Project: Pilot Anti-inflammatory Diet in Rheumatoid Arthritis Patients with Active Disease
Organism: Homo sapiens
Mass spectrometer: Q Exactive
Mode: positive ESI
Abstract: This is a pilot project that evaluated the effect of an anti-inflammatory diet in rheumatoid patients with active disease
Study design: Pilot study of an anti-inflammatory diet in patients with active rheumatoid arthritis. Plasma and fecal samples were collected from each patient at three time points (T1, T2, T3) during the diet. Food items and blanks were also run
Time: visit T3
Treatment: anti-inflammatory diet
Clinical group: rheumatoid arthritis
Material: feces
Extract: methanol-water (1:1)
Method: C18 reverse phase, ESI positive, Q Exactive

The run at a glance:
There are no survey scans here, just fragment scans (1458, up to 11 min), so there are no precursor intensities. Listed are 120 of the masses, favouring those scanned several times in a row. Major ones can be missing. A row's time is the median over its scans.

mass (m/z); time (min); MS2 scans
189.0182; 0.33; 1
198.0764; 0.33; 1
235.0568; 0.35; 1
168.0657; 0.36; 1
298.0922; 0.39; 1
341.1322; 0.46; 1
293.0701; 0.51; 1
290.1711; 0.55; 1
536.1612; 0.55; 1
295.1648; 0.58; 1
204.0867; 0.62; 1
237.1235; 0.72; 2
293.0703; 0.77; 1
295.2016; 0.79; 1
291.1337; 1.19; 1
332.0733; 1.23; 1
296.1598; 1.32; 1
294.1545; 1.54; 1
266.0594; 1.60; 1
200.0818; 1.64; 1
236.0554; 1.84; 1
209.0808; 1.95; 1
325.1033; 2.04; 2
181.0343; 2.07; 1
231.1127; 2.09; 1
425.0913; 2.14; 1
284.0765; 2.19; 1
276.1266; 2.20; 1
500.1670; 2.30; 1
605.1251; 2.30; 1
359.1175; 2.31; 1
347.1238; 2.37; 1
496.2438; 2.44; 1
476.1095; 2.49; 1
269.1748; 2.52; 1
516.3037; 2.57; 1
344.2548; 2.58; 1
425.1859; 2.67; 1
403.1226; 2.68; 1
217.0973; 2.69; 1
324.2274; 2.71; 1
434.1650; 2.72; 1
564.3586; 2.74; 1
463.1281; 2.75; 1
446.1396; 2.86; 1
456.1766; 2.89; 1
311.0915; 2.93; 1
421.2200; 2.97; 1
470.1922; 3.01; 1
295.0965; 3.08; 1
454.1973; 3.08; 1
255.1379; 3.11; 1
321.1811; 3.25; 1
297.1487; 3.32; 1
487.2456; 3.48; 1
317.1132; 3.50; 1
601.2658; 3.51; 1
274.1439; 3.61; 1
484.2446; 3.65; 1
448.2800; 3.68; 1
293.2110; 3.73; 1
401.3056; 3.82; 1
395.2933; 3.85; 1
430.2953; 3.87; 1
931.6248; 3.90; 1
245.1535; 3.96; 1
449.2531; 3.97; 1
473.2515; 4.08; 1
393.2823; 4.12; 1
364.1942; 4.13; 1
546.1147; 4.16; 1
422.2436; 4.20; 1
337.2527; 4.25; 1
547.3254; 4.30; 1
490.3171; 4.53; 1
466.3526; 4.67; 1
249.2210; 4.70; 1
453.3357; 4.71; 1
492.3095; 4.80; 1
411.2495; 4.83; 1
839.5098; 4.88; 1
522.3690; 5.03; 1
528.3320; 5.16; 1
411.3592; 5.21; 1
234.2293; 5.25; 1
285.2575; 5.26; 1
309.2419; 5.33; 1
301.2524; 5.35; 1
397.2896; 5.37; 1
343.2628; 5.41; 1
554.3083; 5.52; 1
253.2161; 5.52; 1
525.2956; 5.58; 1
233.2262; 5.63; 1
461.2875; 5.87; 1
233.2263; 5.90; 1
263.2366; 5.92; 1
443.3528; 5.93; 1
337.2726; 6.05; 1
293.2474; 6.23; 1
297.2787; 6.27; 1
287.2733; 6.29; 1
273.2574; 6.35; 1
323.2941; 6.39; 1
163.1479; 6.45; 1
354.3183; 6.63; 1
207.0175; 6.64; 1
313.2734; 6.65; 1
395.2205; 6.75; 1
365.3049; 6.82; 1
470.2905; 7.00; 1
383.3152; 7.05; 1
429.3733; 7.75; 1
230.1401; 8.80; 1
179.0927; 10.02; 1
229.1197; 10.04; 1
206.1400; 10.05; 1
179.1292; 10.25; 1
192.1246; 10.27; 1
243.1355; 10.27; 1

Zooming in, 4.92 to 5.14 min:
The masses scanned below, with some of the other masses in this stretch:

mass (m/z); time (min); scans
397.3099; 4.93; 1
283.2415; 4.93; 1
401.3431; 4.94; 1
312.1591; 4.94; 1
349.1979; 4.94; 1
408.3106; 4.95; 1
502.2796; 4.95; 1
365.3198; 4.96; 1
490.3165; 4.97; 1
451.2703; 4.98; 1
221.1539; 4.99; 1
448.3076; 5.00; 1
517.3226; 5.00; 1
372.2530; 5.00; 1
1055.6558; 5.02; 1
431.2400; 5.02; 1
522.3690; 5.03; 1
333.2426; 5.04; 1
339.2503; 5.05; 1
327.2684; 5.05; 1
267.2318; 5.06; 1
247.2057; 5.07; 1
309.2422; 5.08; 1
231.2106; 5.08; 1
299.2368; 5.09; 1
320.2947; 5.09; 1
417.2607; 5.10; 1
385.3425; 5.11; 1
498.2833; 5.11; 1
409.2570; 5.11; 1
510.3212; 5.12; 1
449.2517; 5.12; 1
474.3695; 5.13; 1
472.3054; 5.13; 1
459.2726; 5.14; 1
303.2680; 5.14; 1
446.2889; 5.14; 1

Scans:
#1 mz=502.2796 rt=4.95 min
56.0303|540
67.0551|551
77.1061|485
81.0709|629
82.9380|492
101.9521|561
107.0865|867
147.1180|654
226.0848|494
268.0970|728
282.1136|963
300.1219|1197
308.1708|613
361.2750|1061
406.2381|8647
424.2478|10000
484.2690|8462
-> Ion C28H40NO7+, likely [M+H]+ of C28H39NO7; structure open. Confidence 0.82.

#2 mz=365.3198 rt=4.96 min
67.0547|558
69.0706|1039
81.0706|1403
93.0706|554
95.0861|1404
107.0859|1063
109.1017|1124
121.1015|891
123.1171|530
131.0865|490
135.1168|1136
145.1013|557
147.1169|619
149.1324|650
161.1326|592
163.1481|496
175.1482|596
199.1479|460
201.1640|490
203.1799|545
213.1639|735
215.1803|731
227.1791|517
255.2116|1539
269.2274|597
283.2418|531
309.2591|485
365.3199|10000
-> Composition C27H41+; not identified further. Confidence 0.99. Class: Steroids and steroid derivatives.

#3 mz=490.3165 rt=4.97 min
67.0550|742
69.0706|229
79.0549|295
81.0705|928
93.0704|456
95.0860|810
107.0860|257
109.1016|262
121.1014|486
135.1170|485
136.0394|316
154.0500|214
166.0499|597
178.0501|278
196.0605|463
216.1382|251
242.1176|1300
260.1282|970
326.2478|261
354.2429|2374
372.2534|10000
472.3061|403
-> Composition C28H44NO6+; not identified further. Confidence 0.93.

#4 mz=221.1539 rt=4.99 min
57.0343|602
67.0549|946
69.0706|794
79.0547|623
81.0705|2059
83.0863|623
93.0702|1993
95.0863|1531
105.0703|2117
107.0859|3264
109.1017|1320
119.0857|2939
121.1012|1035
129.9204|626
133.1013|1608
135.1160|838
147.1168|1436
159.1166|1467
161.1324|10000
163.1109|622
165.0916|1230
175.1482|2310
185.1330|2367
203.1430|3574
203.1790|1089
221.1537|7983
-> Composition C14H21O2+; not identified further. Confidence 1.00.

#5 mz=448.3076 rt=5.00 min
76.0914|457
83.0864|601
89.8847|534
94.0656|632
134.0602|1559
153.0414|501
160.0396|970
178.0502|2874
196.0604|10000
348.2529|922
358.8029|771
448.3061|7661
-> Composition C26H42NO5+; not identified further. Confidence 0.98.

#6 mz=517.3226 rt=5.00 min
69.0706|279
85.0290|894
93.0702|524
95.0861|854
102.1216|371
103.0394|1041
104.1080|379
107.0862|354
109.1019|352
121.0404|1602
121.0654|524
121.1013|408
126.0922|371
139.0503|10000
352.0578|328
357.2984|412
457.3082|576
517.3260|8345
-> Fragments with one fitting formula: 139.0503 C6H7N2O2+, 103.0394 C4H7O3+, 95.0861 C7H11+, 93.0702 C7H9+, 85.0290 C4H5O2+. No confident formula. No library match.

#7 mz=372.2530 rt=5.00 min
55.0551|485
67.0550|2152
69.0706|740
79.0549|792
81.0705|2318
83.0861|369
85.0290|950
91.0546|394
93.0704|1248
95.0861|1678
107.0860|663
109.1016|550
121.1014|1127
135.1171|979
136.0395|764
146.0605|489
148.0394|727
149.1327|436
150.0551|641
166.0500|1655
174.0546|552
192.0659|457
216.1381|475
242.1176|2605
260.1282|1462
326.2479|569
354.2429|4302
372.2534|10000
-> Composition C23H34NO3+; not identified further. Confidence 0.99.

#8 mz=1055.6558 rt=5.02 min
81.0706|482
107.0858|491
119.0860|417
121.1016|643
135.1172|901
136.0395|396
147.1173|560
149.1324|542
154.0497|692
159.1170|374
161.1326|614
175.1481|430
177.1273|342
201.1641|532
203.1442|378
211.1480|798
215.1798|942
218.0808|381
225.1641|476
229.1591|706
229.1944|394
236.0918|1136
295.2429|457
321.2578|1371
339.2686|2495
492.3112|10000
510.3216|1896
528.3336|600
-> Tentative composition C62H91N2O12+. Confidence 0.86. Class: Steroids and steroid derivatives.
Ranked candidates for C31H45NO6 [2M+H]+: CC(CCC(=O)Nc1ccc(O)c(C(=O)O)c1)C1CCC2C3CCC4CC(O)CCC4(C)C3CC(O)C12C (in silico) 12% | CC(CCC(=O)Nc1ccc(O)c(C(=O)O)c1)C1CCC2C3C(O)CC4CC(O)CCC4(C)C3CCC12C 6% | CC(CCC(=O)c1ccc(O)c(C(=O)O)c1N)C1CCC2C3C(O)CC4CC(O)CCC4(C)C3CCC12C 4% | other 78%

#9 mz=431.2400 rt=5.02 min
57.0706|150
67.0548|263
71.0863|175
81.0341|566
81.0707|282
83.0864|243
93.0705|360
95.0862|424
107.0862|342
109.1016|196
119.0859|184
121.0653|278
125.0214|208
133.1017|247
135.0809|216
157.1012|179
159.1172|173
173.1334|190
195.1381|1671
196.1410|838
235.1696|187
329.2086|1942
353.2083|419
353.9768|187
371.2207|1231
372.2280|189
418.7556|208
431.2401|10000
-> Ion C23H36NaO6+, likely [M+Na]+ of C23H36O6; structure open. Confidence 0.91.

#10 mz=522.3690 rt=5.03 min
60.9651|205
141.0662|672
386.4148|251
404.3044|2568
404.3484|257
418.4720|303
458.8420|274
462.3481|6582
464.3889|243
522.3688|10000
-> Losses from the precursor: C2H4O2 to 462.3481. Ion C32H48N3O3+, likely [M+H]+ of C32H47N3O3; structure open. Confidence 0.80.

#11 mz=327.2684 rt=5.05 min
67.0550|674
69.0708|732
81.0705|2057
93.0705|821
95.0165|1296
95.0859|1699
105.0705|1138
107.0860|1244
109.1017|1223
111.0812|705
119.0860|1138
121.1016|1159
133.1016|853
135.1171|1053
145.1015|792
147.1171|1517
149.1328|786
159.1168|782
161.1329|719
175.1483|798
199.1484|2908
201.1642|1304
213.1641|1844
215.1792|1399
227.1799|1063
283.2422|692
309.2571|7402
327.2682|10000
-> Composition C23H35O+; not identified further. Confidence 0.99. Class: Steroids and steroid derivatives.
Ranked candidates: C#CC(C)C1CCC2C3CC=C4CC(O)CCC4(C)C3CCC12C as [M+H]+ 11% | C=C1C=CCC23CCC4C(CCC5CC(O)CCC54C)C2CCC13 as [M+H]+ 4% | CC12CCC(O)CC1=CCC1C2CCC2(C)C(CCCC=O)CCC12 as [M+H-H2O]+ 3% | other 82%

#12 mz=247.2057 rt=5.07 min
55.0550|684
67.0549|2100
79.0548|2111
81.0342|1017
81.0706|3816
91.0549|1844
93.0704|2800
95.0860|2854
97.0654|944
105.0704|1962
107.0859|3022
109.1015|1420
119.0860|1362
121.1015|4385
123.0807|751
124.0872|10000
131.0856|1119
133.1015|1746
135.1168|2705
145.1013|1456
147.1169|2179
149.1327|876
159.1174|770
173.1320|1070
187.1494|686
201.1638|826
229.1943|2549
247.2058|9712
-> Composition C17H27O+; not identified further. Confidence 0.97.

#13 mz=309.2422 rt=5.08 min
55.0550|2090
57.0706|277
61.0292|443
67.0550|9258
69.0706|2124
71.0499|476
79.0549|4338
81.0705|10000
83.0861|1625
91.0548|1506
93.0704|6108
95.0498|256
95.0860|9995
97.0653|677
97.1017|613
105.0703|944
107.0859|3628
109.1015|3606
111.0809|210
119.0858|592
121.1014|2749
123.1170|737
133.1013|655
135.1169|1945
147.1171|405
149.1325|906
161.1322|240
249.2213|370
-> Composition C19H33O3+; not identified further. Confidence 1.00.

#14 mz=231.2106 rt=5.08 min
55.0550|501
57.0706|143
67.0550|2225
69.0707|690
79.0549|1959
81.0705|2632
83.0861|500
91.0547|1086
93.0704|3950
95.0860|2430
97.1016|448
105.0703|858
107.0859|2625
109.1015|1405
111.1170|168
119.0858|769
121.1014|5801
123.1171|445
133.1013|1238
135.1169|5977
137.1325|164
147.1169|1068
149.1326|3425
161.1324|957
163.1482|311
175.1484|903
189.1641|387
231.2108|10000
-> Composition C17H27+; not identified further. Confidence 1.00.

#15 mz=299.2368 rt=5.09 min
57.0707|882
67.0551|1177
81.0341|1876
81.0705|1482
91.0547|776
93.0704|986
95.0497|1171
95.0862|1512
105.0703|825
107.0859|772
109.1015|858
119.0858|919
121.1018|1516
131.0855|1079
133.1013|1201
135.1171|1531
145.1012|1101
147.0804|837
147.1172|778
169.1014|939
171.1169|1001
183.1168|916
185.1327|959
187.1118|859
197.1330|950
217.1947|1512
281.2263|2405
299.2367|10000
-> Composition C21H31O+; not identified further. Confidence 0.99.

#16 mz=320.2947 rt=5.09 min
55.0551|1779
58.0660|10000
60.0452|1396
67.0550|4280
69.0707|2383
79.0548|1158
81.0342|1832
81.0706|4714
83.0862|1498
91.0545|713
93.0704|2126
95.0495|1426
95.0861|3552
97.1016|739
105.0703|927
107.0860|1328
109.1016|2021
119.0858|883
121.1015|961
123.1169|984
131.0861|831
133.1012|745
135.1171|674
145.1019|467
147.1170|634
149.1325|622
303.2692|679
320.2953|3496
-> Composition C21H38NO+; not identified further. Confidence 0.98.

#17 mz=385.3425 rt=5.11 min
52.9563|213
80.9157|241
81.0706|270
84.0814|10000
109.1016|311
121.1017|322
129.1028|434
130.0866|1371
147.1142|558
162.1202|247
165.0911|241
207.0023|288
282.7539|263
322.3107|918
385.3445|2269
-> Ion C22H45N2O3+, likely [M+H]+ of C22H44N2O3; structure open. Confidence 0.97. Class: Carboxylic acids and derivatives.
Ranked candidates for C22H44N2O3 [M+H]+: 2-amino-6-(hexadecanoylamino)hexanoic acid, CCCCCCCCCCCCCCCC(=O)NCCCCC(N)C(=O)O 18% | Lys-C16:0, CCCCCCCCCCCCCCCC(=O)NC(CCCCN)C(=O)O 12% | other 70%

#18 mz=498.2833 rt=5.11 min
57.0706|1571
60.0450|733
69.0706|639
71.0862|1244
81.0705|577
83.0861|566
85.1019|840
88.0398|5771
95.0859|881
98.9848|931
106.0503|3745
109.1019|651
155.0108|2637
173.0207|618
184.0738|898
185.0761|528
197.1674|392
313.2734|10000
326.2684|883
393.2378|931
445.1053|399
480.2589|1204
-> A weak lead: LPS 16:0, C22H44NO9P, [M+H]+. Confidence 0.60.

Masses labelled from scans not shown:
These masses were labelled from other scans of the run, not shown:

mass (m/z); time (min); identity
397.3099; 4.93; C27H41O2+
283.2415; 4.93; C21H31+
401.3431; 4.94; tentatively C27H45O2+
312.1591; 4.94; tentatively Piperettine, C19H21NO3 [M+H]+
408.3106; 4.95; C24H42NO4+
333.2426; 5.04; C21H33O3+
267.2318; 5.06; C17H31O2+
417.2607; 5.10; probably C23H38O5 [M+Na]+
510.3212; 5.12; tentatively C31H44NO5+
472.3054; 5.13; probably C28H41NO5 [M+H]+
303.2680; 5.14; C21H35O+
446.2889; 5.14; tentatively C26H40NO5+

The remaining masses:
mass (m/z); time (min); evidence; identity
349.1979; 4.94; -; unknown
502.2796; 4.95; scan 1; probably C28H39NO7 [M+H]+
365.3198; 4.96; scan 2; C27H41+
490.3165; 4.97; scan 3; C28H44NO6+
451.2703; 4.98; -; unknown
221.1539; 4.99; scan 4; C14H21O2+
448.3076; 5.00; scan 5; C26H42NO5+
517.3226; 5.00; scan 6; unknown
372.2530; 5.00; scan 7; C23H34NO3+
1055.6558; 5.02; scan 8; tentatively C62H91N2O12+
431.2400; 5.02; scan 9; probably C23H36O6 [M+Na]+
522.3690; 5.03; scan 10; probably C32H47N3O3 [M+H]+
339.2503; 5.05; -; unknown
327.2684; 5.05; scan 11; C23H35O+
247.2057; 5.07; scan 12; C17H27O+
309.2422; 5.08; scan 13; C19H33O3+
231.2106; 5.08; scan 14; C17H27+
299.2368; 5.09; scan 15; C21H31O+
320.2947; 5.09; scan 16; C21H38NO+
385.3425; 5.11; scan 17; probably C22H44N2O3 [M+H]+
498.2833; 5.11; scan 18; tentatively LPS 16:0, C22H44NO9P [M+H]+
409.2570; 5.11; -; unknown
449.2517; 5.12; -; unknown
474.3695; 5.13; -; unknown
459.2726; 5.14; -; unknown